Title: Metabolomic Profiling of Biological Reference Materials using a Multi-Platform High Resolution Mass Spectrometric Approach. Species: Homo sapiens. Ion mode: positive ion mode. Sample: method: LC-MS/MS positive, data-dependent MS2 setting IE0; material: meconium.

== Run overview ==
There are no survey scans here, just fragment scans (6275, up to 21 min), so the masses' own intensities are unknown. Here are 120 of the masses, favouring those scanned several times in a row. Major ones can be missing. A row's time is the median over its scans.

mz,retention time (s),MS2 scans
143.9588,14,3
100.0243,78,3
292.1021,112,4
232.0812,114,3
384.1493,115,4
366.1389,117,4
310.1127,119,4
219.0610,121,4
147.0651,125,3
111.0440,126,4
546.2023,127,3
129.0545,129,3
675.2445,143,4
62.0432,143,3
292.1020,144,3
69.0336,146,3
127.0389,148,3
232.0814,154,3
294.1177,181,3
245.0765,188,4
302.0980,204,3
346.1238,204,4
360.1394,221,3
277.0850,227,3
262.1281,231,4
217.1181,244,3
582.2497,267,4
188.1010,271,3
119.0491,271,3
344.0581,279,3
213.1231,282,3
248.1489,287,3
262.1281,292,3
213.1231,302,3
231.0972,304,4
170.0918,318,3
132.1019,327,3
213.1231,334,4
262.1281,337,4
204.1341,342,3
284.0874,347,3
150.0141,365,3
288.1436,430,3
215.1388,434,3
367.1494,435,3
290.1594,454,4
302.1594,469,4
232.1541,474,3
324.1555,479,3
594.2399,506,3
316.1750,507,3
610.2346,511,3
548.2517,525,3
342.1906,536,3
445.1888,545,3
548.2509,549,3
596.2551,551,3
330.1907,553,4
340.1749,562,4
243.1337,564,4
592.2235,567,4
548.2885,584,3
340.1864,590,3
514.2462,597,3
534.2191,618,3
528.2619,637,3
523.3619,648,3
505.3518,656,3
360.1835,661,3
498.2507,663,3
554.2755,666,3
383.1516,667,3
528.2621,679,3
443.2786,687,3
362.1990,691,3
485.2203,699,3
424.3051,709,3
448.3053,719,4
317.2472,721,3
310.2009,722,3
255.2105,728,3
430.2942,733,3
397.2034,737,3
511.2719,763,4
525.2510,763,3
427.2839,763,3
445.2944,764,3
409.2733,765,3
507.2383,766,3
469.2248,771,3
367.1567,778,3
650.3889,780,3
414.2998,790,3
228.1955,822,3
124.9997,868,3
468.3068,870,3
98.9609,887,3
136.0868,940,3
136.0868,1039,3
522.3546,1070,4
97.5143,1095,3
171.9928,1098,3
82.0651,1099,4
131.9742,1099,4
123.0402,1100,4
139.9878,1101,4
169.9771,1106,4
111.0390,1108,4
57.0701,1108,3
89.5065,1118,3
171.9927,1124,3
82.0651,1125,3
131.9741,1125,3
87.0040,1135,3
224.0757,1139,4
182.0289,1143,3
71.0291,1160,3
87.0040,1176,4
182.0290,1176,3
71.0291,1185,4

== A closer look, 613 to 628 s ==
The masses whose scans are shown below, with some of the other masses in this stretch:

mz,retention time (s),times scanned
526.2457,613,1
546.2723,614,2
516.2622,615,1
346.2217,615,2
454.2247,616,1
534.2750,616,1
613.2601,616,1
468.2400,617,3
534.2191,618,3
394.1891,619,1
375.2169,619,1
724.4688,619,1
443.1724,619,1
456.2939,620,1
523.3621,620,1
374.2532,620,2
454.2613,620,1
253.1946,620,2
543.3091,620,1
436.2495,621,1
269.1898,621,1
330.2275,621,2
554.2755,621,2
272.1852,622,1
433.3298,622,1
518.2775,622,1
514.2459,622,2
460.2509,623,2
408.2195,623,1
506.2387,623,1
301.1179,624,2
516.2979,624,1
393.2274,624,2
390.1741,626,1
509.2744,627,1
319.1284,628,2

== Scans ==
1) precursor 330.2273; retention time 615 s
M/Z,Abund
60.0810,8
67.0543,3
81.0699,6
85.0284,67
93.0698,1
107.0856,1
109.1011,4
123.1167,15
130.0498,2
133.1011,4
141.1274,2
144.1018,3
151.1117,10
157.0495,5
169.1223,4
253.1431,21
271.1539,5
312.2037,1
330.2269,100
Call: CAR 10:1;O, C17H31NO5, [M+H]+; acylcarnitine by its class-specific fragments.
Fragment ions: 60.0810 C3H10N+; 67.0543 C5H7+; 81.0699 C6H9+; 85.0284 C4H5O2+; 109.1011 C8H13+; 123.1167 C9H15+; 133.1011 C10H13+; 151.1117 C10H15O+; 157.0495 C7H9O4+; 169.1223 C10H17O2+; 253.1431 C14H21O4+; 271.1539 C14H23O5+; 330.2269 C17H32NO5+ (precursor)

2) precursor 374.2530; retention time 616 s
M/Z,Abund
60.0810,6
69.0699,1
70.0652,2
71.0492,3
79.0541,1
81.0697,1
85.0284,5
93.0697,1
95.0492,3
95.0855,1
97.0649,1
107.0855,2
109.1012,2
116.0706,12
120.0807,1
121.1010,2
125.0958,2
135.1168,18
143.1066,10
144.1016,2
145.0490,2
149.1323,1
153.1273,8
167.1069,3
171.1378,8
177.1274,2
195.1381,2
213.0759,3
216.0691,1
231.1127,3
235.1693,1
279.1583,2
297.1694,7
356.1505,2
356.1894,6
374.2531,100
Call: Likely formula C19H35NO6 ([M+H]+, ion C19H36NO6+). Confidence 0.77.
Fragment ions: 60.0810 C3H10N+; 69.0699 C5H9+; 70.0652 C4H8N+; 71.0492 C4H7O+; 79.0541 C6H7+; 81.0697 C6H9+; 85.0284 C4H5O2+; 93.0697 C7H9+; 95.0492 C6H7O+; 95.0855 C7H11+; 97.0649 C6H9O+; 107.0855 C8H11+; 109.1012 C8H13+; 116.0706 C5H10NO2+; 120.0807 C8H10N+; 121.1010 C9H13+; 125.0958 C8H13O+; 135.1168 C10H15+; 143.1066 C8H15O2+; 144.1016 C7H14NO2+; 145.0490 C6H9O4+; 149.1323 C11H17+; 153.1273 C10H17O+; 167.1069 C10H15O2+; 171.1378 C10H19O2+; 177.1274 C12H17O+; 195.1381 C12H19O2+; 279.1583 C16H23O4+; 297.1694 C16H25O5+; 374.2531 C19H36NO6+ (precursor)

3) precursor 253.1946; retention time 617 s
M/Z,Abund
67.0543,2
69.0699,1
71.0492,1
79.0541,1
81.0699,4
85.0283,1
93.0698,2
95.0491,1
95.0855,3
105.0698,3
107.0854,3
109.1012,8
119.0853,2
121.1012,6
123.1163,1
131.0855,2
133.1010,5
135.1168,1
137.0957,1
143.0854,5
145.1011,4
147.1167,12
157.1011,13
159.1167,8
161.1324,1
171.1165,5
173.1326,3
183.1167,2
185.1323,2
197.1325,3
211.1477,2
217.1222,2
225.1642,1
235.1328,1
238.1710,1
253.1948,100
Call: The ion is C19H25+. Confidence 1.00.
Fragment ions: 67.0543 C5H7+; 69.0699 C5H9+; 79.0541 C6H7+; 81.0699 C6H9+; 93.0698 C7H9+; 95.0855 C7H11+; 105.0698 C8H9+; 107.0854 C8H11+; 109.1012 C8H13+; 119.0853 C9H11+; 121.1012 C9H13+; 123.1163 C9H15+; 131.0855 C10H11+; 133.1010 C10H13+; 135.1168 C10H15+; 143.0854 C11H11+; 145.1011 C11H13+; 147.1167 C11H15+; 157.1011 C12H13+; 159.1167 C12H15+; 161.1324 C12H17+; 171.1165 C13H15+; 173.1326 C13H17+; 183.1167 C14H15+; 185.1323 C14H17+; 197.1325 C15H17+; 211.1477 C16H19+; 225.1642 C17H21+; 253.1948 C19H25+ (precursor)

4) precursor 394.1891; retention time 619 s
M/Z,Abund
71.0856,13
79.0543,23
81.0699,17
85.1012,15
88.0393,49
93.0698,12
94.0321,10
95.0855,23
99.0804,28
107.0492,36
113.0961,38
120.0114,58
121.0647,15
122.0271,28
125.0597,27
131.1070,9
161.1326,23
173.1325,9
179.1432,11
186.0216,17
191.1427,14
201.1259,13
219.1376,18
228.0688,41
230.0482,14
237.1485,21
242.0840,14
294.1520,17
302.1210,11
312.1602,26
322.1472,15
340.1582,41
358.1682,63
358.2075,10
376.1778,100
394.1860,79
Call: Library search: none. Candidate ion formulas, none certain: C17H32NO7S+, score 0.60. Top candidate: [M+H]+ of C17H31NO7S. If C17H32NO7S+: assigned ions: 376.1778 C17H30NO6S+, 358.1682 C17H28NO5S+, 340.1582 C17H26NO4S+, 322.1472 C17H24NO3S+, 294.1520 C16H24NO2S+, 237.1485 C14H21O3+, 219.1376 C14H19O2+, 191.1427 C13H19O+, 186.0216 C7H8NO3S+, 179.1432 C12H19O+, 173.1325 C13H17+, 161.1326 C12H17+, 131.1070 C7H15O2+, 125.0597 C7H9O2+, 122.0271 C3H8NO2S+, 121.0647 C8H9O+, 120.0114 C3H6NO2S+, 113.0961 C7H13O+, 107.0492 C7H7O+, 99.0804 C6H11O+, 95.0855 C7H11+, 94.0321 C2H8NOS+, 93.0698 C7H9+, 88.0393 C3H6NO2+, 85.1012 C6H13+, 81.0699 C6H9+, 79.0543 C6H7+, 71.0856 C5H11+. Losses from the precursor: H2O to 376.1778, 2 H2O to 358.1682, 3 H2O to 340.1582.

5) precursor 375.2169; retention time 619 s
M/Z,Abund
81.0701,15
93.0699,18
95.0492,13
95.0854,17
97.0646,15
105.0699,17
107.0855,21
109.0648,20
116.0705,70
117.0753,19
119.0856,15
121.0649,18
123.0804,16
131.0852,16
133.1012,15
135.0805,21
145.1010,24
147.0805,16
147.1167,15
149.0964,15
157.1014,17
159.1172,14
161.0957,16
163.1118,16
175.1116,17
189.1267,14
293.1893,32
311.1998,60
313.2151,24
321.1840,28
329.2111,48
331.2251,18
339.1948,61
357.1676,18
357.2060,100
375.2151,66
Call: The ion is C22H31O5+. Confidence 0.99.
Fragment ions: 81.0701 C6H9+; 93.0699 C7H9+; 95.0492 C6H7O+; 95.0854 C7H11+; 97.0646 C6H9O+; 105.0699 C8H9+; 107.0855 C8H11+; 109.0648 C7H9O+; 119.0856 C9H11+; 121.0649 C8H9O+; 123.0804 C8H11O+; 131.0852 C10H11+; 133.1012 C10H13+; 135.0805 C9H11O+; 145.1010 C11H13+; 147.0805 C10H11O+; 147.1167 C11H15+; 149.0964 C10H13O+; 157.1014 C12H13+; 159.1172 C12H15+; 161.0957 C11H13O+; 163.1118 C11H15O+; 175.1116 C12H15O+; 189.1267 C13H17O+; 293.1893 C21H25O+; 311.1998 C21H27O2+; 313.2151 C21H29O2+; 321.1840 C22H25O2+; 329.2111 C21H29O3+; 339.1948 C22H27O3+; 357.2060 C22H29O4+; 375.2151 C22H31O5+ (precursor)

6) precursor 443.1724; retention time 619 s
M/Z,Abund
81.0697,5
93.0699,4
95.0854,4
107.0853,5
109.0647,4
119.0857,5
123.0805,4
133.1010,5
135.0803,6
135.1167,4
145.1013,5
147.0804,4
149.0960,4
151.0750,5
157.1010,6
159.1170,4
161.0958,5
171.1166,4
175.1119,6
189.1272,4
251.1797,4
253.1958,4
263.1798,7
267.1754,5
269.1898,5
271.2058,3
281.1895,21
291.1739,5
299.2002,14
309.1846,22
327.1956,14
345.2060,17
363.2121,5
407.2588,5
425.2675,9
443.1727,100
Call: Likely formula C21H30O8S ([M+H]+, ion C21H31O8S+). This scan alone may not settle the call. Confidence 0.81.
Chance of each structure for C21H30O8S [M+H]+: Cortisol 21-sulfate, CC12CCC(=O)C=C1CCC1C2C(O)CC2(C)C1CCC2(O)C(=O)COS(=O)(=O)O: 0.20; none of these: 0.80
Fragment ions: 81.0697 C6H9+; 93.0699 C7H9+; 95.0854 C7H11+; 107.0853 C8H11+; 109.0647 C7H9O+; 119.0857 C9H11+; 123.0805 C8H11O+; 133.1010 C10H13+; 135.0803 C9H11O+; 135.1167 C10H15+; 145.1013 C11H13+; 147.0804 C10H11O+; 149.0960 C10H13O+; 151.0750 C9H11O2+; 157.1010 C12H13+; 159.1170 C12H15+; 161.0958 C11H13O+; 171.1166 C13H15+; 175.1119 C12H15O+; 189.1272 C13H17O+; 251.1797 C19H23+; 253.1958 C19H25+; 263.1798 C20H23+; 269.1898 C19H25O+; 271.2058 C19H27O+; 281.1895 C20H25O+; 299.2002 C20H27O2+; 345.2060 C21H29O4+; 443.1727 C21H31O8S+ (precursor)

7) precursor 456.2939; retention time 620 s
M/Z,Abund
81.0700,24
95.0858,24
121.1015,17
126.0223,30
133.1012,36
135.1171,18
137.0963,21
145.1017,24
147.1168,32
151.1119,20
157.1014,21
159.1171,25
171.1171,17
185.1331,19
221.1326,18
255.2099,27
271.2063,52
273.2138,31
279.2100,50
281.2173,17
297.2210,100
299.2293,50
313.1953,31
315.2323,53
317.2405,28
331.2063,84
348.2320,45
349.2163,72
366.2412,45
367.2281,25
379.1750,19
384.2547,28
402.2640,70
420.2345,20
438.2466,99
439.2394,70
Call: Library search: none. No confident formula. Fragments with one fitting formula: 171.1171 C13H15+, 159.1171 C12H15+, 157.1014 C12H13+, 151.1119 C10H15O+, 147.1168 C11H15+, 145.1017 C11H13+, 137.0963 C9H13O+, 135.1171 C10H15+, 133.1012 C10H13+, 121.1015 C9H13+, 95.0858 C7H11+, 81.0700 C6H9+.

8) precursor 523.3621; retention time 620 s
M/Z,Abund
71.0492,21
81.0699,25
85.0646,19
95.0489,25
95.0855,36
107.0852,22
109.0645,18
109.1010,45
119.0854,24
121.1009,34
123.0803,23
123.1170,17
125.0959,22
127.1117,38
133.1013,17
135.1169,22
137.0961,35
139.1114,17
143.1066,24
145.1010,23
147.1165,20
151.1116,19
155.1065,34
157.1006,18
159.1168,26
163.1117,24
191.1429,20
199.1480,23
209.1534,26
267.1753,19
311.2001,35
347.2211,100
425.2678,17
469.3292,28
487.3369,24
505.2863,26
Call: Best ion formula, uncertain: C30H51O7+. Confidence 0.89.
Fragment ions: 71.0492 C4H7O+; 81.0699 C6H9+; 85.0646 C5H9O+; 95.0489 C6H7O+; 95.0855 C7H11+; 107.0852 C8H11+; 109.0645 C7H9O+; 109.1010 C8H13+; 119.0854 C9H11+; 121.1009 C9H13+; 123.0803 C8H11O+; 123.1170 C9H15+; 125.0959 C8H13O+; 127.1117 C8H15O+; 133.1013 C10H13+; 135.1169 C10H15+; 137.0961 C9H13O+; 139.1114 C9H15O+; 143.1066 C8H15O2+; 145.1010 C11H13+; 147.1165 C11H15+; 151.1116 C10H15O+; 155.1065 C9H15O2+; 157.1006 C12H13+; 159.1168 C12H15+; 163.1117 C11H15O+; 191.1429 C13H19O+; 199.1480 C15H19+; 209.1534 C13H21O2+; 267.1753 C19H23O+; 347.2211 C21H31O4+; 425.2678 C27H37O4+; 469.3292 C30H45O4+

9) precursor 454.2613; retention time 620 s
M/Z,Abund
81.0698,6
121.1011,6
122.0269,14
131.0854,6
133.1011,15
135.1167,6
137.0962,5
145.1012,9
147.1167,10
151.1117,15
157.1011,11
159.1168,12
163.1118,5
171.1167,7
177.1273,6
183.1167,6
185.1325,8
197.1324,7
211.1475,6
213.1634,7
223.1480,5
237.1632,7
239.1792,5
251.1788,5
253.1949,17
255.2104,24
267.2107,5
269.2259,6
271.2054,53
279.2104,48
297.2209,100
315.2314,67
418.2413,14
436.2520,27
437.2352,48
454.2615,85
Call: Likely formula C24H39NO5S ([M+H]+, ion C24H40NO5S+). Confidence 0.74. Class: Steroids and steroid derivatives.
Fragment ions: 81.0698 C6H9+; 121.1011 C9H13+; 122.0269 C3H8NO2S+; 131.0854 C10H11+; 133.1011 C10H13+; 135.1167 C10H15+; 137.0962 C9H13O+; 145.1012 C11H13+; 147.1167 C11H15+; 151.1117 C10H15O+; 157.1011 C12H13+; 159.1168 C12H15+; 163.1118 C11H15O+; 171.1167 C13H15+; 177.1273 C12H17O+; 183.1167 C14H15+; 185.1325 C14H17+; 197.1324 C15H17+; 211.1475 C16H19+; 213.1634 C16H21+; 223.1480 C17H19+; 237.1632 C18H21+; 239.1792 C18H23+; 253.1949 C19H25+; 255.2104 C19H27+; 267.2107 C20H27+; 269.2259 C20H29+; 271.2054 C19H27O+; 279.2104 C21H27+; 297.2209 C21H29O+; 315.2314 C21H31O2+; 418.2413 C24H36NO3S+; 436.2520 C24H38NO4S+; 437.2352 C24H37O5S+; 454.2615 C24H40NO5S+ (precursor)

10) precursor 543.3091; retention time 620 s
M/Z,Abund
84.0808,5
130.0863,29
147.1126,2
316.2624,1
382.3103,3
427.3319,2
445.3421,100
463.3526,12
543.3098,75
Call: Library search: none. Candidate ion formulas, none certain: C27H47N2O7S+, score 0.84. If C27H47N2O7S+: assigned product ions: 463.3526 C27H47N2O4+, 445.3421 C27H45N2O3+, 130.0863 C6H12NO2+, 84.0808 C5H10N+. Losses from the precursor: SO3 to 463.3526.

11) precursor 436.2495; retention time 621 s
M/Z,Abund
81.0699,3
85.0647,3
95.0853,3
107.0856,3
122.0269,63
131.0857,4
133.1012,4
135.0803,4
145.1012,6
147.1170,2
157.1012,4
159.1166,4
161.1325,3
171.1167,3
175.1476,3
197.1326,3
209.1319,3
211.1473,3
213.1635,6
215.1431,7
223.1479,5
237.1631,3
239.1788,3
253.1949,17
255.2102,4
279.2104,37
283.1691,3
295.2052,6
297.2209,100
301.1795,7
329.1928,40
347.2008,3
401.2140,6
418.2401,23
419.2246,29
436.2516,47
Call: Tentatively CC(=O)C1C(SCC(N)C(=O)O)CC2C3CC=C4CC(O)CCC4(C)C3CCC21C or a related isomer (C24H37NO4S, [M+H]+). Confidence 0.50.
Chance of each structure for C24H37NO4S [M+H]+: CC(=O)C1C(SCC(N)C(=O)O)CC2C3CC=C4CC(O)CCC4(C)C3CCC21C: 0.37; none of these: 0.63
Fragment ions: 122.0269 C3H8NO2S+; 131.0857 C10H11+; 145.1012 C11H13+; 157.1012 C12H13+; 159.1166 C12H15+; 213.1635 C16H21+; 215.1431 C15H19O+; 223.1479 C17H19+; 253.1949 C19H25+; 255.2102 C19H27+; 279.2104 C21H27+; 295.2052 C21H27O+; 297.2209 C21H29O+; 301.1795 C19H25O3+; 329.1928 C21H29OS+; 401.2140 C24H33O3S+; 418.2401 C24H36NO3S+; 419.2246 C24H35O4S+; 436.2516 C24H38NO4S+ (precursor)

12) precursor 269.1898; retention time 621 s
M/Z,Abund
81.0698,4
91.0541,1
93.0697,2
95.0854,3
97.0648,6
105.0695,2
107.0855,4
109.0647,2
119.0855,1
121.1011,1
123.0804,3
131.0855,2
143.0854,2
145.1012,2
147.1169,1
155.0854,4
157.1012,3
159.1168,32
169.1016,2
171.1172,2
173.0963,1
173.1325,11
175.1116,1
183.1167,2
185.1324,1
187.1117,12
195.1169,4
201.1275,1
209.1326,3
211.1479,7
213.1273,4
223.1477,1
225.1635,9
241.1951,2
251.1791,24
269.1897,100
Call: The ion is C19H25O+. Confidence 1.00. Class: Steroids and steroid derivatives.
Fragment ions: 81.0698 C6H9+; 93.0697 C7H9+; 95.0854 C7H11+; 97.0648 C6H9O+; 105.0695 C8H9+; 107.0855 C8H11+; 109.0647 C7H9O+; 121.1011 C9H13+; 123.0804 C8H11O+; 131.0855 C10H11+; 143.0854 C11H11+; 145.1012 C11H13+; 155.0854 C12H11+; 157.1012 C12H13+; 159.1168 C12H15+; 169.1016 C13H13+; 171.1172 C13H15+; 173.1325 C13H17+; 183.1167 C14H15+; 187.1117 C13H15O+; 195.1169 C15H15+; 209.1326 C16H17+; 211.1479 C16H19+; 213.1273 C15H17O+; 223.1477 C17H19+; 225.1635 C17H21+; 241.1951 C18H25+; 251.1791 C19H23+; 269.1897 C19H25O+ (precursor)

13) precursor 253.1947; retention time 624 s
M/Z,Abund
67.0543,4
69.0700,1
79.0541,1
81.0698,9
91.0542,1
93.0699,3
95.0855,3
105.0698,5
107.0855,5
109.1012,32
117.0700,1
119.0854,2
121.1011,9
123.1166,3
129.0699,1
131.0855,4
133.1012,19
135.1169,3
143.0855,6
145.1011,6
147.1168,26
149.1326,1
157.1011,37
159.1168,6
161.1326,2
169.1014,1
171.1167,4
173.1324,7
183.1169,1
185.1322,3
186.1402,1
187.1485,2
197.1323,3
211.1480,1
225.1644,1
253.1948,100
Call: The ion is C19H25+. Confidence 1.00.
Fragment ions: 67.0543 C5H7+; 81.0698 C6H9+; 93.0699 C7H9+; 95.0855 C7H11+; 105.0698 C8H9+; 107.0855 C8H11+; 109.1012 C8H13+; 119.0854 C9H11+; 121.1011 C9H13+; 123.1166 C9H15+; 131.0855 C10H11+; 133.1012 C10H13+; 135.1169 C10H15+; 143.0855 C11H11+; 145.1011 C11H13+; 147.1168 C11H15+; 157.1011 C12H13+; 159.1168 C12H15+; 161.1326 C12H17+; 171.1167 C13H15+; 173.1324 C13H17+; 185.1322 C14H17+; 187.1485 C14H19+; 197.1323 C15H17+; 253.1948 C19H25+ (precursor)

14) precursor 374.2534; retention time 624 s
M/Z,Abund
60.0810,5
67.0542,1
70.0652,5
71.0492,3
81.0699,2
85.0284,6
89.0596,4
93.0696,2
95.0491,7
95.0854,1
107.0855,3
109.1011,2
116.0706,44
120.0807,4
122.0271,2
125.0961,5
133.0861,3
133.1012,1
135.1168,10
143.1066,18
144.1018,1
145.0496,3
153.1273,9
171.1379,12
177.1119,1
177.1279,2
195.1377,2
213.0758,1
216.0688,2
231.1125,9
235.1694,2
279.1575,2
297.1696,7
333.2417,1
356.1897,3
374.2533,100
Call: Likely formula C19H35NO6 ([M+H]+, ion C19H36NO6+). Confidence 0.77.
Fragment ions: 60.0810 C3H10N+; 70.0652 C4H8N+; 71.0492 C4H7O+; 85.0284 C4H5O2+; 89.0596 C4H9O2+; 95.0491 C6H7O+; 107.0855 C8H11+; 116.0706 C5H10NO2+; 120.0807 C8H10N+; 125.0961 C8H13O+; 133.0861 C6H13O3+; 135.1168 C10H15+; 143.1066 C8H15O2+; 145.0496 C6H9O4+; 153.1273 C10H17O+; 171.1379 C10H19O2+; 195.1377 C12H19O2+; 297.1696 C16H25O5+; 374.2533 C19H36NO6+ (precursor)

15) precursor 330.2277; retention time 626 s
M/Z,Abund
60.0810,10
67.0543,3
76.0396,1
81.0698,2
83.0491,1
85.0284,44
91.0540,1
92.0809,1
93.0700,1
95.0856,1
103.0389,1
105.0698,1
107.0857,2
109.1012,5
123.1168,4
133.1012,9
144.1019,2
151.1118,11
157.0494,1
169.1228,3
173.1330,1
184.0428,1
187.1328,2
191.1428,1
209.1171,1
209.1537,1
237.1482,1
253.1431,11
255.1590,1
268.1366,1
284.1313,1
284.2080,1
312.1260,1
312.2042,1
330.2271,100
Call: Lipid: CAR 10:1;O (C17H31NO5, [M+H]+).
Fragment ions: 60.0810 C3H10N+; 67.0543 C5H7+; 85.0284 C4H5O2+; 107.0857 C8H11+; 109.1012 C8H13+; 123.1168 C9H15+; 133.1012 C10H13+; 144.1019 C7H14NO2+; 151.1118 C10H15O+; 169.1228 C10H17O2+; 187.1328 C10H19O3+; 253.1431 C14H21O4+; 330.2271 C17H32NO5+ (precursor)

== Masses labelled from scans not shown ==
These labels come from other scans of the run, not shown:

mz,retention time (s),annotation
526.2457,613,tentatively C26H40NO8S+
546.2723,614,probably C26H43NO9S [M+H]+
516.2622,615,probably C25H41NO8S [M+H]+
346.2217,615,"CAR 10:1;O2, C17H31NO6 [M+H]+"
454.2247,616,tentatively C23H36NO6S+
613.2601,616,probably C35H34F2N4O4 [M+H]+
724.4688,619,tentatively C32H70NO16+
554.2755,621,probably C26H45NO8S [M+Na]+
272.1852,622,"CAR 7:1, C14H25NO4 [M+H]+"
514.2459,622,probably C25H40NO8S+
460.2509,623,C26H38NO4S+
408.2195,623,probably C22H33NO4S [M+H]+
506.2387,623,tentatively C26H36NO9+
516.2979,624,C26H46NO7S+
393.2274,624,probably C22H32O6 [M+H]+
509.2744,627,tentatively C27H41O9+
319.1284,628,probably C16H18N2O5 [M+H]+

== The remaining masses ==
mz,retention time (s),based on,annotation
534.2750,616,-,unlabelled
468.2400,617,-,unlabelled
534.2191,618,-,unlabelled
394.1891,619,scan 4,unlabelled
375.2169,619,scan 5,C22H31O5+
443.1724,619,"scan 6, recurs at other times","probably C21H30O8S [M+H]+ (perhaps background, or a peak's tail)"
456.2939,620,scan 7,unlabelled
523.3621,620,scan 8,tentatively C30H51O7+
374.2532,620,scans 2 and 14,probably C19H35NO6 [M+H]+
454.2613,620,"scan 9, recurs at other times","probably C24H39NO5S [M+H]+ (perhaps background, or a peak's tail)"
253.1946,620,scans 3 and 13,C19H25+
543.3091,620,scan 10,unlabelled
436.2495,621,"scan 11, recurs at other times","tentatively CC(=O)C1C(SCC(N)C(=O)O)CC2C3CC=C4CC(O)CCC4(C)C3CCC21C or an isomer, C24H37NO4S [M+H]+ (perhaps background, or a peak's tail)"
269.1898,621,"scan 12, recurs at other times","C19H25O+ (perhaps background, or a peak's tail)"
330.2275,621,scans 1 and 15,"CAR 10:1;O, C17H31NO5 [M+H]+"
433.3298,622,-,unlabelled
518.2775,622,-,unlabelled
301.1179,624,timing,probably [M+H-H2O]+ of the molecule that gives 319.1284 (C16H18N2O5)
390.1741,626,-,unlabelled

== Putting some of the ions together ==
- At 628 s, 2 masses probably come from one molecule, C16H18N2O5: 319.1284 [M+H]+ and 301.1179 [M+H-H2O]+.